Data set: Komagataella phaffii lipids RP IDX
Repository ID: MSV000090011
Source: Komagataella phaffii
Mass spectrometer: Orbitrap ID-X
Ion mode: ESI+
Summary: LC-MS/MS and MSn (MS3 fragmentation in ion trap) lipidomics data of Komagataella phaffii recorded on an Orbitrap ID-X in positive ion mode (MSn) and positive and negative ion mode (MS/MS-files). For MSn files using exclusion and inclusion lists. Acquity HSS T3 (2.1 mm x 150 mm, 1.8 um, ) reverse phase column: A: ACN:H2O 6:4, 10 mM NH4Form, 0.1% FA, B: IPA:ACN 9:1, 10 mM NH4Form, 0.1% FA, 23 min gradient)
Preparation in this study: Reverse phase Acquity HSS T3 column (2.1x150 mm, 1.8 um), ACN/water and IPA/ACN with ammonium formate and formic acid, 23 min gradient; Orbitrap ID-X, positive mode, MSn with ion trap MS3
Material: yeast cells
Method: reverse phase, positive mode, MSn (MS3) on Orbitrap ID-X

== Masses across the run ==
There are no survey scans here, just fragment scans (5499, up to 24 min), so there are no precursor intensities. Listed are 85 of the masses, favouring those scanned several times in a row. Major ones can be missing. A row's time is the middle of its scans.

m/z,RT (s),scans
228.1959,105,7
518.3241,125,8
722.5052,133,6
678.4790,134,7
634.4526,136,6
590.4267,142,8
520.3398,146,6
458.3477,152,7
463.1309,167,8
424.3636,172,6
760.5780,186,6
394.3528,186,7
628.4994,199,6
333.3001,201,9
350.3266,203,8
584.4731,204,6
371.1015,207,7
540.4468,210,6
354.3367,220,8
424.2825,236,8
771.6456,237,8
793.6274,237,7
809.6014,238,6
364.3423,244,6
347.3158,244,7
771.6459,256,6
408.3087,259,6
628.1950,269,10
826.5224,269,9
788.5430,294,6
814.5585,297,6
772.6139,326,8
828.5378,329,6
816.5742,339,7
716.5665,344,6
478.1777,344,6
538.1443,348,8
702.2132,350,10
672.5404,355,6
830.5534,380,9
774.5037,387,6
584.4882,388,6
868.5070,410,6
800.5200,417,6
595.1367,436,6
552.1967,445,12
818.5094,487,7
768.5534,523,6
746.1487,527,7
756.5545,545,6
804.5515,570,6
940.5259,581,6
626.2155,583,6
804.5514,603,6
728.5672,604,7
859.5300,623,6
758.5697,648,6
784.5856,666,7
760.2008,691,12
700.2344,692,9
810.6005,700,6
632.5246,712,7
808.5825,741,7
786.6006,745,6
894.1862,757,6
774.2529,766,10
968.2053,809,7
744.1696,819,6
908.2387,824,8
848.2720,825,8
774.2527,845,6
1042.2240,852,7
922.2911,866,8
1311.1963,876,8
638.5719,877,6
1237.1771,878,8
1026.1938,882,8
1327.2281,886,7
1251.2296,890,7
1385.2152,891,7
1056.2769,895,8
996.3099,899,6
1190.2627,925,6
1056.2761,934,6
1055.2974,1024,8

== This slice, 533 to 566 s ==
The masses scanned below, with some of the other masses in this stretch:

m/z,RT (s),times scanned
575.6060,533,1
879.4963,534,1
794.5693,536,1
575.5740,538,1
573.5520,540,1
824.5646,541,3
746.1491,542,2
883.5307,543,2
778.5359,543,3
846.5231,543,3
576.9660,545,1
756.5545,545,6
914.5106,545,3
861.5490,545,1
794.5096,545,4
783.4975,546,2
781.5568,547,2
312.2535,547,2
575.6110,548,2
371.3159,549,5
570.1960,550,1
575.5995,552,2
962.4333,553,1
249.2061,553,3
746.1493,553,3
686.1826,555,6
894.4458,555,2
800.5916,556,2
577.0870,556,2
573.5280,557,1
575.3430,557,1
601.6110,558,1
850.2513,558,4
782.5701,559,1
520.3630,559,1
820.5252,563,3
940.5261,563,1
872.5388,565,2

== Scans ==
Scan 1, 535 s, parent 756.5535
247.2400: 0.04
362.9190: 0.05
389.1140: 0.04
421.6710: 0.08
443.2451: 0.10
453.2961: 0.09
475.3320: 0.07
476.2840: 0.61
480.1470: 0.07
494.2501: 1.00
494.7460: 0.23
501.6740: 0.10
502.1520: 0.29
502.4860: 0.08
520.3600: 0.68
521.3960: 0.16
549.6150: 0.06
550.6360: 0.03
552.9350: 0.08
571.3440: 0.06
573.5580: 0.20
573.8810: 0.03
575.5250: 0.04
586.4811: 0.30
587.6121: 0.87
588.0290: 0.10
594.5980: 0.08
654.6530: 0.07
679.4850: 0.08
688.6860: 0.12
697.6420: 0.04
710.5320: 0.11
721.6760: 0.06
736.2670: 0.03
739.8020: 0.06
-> Best ion formula, uncertain: C42H79NO8P+. Much of the strong signal is not assigned to this ion.

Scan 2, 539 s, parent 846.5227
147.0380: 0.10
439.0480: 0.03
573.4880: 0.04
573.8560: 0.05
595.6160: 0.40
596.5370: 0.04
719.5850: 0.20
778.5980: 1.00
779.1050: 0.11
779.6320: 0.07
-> Best ion formula, uncertain: C45H78NNaO10P+. This ion alone may not settle the call. Much of the strong signal is not assigned to this ion.

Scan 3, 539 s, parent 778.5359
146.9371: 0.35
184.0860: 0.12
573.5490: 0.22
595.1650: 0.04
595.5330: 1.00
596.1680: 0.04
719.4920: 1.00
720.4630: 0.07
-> Best ion formula, uncertain: C44H77NO8P+. This scan alone may not settle the call.

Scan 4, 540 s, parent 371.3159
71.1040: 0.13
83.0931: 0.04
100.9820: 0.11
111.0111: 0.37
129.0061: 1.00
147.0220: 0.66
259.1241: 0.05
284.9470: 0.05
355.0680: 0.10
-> Best ion formula, uncertain: C22H43O4+. This ion alone may not settle the call. Much of the strong signal is not assigned to this ion.

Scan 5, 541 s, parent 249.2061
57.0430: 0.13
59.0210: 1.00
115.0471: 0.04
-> The ion is C13H29O4+. This scan alone may not settle the call. Much of the strong signal is not assigned to this ion.

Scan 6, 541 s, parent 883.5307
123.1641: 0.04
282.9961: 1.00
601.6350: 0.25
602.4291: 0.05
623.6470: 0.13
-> Best ion formula, uncertain: C45H81NaO13P+. This ion alone may not settle the call.

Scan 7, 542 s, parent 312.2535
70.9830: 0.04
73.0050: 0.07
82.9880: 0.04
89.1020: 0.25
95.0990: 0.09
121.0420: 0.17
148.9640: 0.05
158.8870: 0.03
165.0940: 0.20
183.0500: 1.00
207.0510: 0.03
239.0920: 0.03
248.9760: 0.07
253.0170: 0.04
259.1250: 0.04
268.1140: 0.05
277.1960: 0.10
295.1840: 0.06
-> Best ion formula, uncertain: C18H34NO3+. This scan alone may not settle the call. Much of the strong signal is not assigned to this ion.

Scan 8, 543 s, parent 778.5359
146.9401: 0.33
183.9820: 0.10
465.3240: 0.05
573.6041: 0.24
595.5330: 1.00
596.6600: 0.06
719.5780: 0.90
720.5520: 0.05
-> Best ion formula, uncertain: C44H77NO8P+. This scan alone may not settle the call.

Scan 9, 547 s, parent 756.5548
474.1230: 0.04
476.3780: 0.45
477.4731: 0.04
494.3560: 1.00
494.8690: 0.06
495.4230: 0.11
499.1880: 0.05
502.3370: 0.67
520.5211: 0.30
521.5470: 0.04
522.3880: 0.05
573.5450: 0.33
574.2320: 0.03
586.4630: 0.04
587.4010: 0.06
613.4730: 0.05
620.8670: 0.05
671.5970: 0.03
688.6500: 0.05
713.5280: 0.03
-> Best ion formula, uncertain: C42H79NO8P+. This scan alone may not settle the call.

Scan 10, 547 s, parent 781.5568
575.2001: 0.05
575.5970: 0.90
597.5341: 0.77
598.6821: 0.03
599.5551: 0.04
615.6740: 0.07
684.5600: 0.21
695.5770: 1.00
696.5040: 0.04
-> Best ion formula, uncertain: C44H79NO8P+. The selected precursor is its M+1 isotope peak.

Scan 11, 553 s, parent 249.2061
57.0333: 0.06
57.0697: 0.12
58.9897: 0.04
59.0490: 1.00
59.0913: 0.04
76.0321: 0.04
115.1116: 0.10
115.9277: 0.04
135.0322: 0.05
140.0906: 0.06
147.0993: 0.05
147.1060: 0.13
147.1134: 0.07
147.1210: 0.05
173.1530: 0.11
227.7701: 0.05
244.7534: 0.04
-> Small ions: 173.1530 C10H21O2+, 115.1116 C7H15O+, 59.0490 C3H7O+, 57.0697 C4H9+. Tentative formulas, best first: C13H29O4+, score 0.48. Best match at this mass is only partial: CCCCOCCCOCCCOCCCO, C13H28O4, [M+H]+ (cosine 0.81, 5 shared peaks).

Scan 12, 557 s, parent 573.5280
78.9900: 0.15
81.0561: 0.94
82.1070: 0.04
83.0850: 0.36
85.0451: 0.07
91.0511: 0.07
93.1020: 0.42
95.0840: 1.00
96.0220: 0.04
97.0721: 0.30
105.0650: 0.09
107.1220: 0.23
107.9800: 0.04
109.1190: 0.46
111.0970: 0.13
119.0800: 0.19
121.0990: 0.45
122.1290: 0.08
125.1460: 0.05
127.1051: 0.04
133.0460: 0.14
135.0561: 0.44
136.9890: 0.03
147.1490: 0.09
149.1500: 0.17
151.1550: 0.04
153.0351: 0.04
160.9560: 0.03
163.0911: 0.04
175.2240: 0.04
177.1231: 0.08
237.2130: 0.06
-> Small ions: 147.1490 C7H19N2O+, 83.0850 C6H11+. No confident formula. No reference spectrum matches.

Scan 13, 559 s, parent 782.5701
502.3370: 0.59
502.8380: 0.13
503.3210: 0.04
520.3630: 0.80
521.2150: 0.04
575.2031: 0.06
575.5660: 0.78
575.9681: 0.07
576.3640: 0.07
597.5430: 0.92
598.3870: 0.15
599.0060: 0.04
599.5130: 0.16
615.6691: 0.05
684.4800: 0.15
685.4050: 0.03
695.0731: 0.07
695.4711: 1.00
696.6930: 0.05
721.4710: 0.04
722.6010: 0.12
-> Best ion formula, uncertain: C44H81NO8P+. This scan alone may not settle the call.

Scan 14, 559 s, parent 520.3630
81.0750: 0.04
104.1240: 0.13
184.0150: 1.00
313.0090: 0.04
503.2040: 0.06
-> Tentative formulas, best first: C30H50NO6+, score 0.10. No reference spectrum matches.

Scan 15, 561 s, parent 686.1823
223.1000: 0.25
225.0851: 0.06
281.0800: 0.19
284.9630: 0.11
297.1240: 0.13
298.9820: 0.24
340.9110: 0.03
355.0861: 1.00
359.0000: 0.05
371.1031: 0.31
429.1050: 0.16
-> Likely siloxane background ion. This scan alone may not settle the call. Confidence 0.93.

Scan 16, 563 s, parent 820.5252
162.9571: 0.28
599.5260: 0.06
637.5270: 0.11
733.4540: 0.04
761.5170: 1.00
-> Best ion formula, uncertain: C44H80KNO8P+. This ion alone may not settle the call.

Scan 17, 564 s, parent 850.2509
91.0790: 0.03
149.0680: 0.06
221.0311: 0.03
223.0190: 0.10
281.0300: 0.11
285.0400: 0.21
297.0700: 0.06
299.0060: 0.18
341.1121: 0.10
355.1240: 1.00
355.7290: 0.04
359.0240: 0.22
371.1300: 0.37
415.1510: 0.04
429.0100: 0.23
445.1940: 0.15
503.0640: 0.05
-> Likely siloxane background ion. This scan alone may not settle the call. Confidence 0.93.

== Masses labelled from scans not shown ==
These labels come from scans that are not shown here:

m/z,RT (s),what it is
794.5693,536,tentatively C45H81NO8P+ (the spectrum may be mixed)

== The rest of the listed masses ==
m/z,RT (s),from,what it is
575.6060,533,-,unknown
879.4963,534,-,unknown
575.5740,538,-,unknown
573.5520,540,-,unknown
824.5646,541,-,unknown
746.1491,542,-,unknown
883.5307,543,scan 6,tentatively C45H81NaO13P+
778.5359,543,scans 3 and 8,tentatively C44H77NO8P+
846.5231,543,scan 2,tentatively C45H78NNaO10P+ (the spectrum may be mixed)
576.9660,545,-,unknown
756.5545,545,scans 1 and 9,tentatively C42H79NO8P+ (the spectrum may be mixed)
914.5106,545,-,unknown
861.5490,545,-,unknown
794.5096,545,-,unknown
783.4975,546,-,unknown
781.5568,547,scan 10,perhaps an isotope peak of C44H79NO8P+
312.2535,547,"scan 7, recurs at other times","tentatively C18H34NO3+ (the spectrum may be mixed) (perhaps background, or a peak's tail)"
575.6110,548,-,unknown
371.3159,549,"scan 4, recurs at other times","tentatively C22H43O4+ (the spectrum may be mixed) (perhaps background, or a peak's tail)"
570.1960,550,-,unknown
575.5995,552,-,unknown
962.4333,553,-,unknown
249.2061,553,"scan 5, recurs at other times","probably C13H29O4+ (the spectrum may be mixed) (perhaps background, or a peak's tail)"
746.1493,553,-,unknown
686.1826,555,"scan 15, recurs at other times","probably a siloxane background ion (perhaps background, or a peak's tail)"
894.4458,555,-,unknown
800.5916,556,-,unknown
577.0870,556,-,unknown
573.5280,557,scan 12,unknown
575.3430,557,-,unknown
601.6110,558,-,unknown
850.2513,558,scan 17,probably a siloxane background ion
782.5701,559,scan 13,tentatively C44H81NO8P+
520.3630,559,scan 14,unknown
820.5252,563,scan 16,tentatively C44H80KNO8P+
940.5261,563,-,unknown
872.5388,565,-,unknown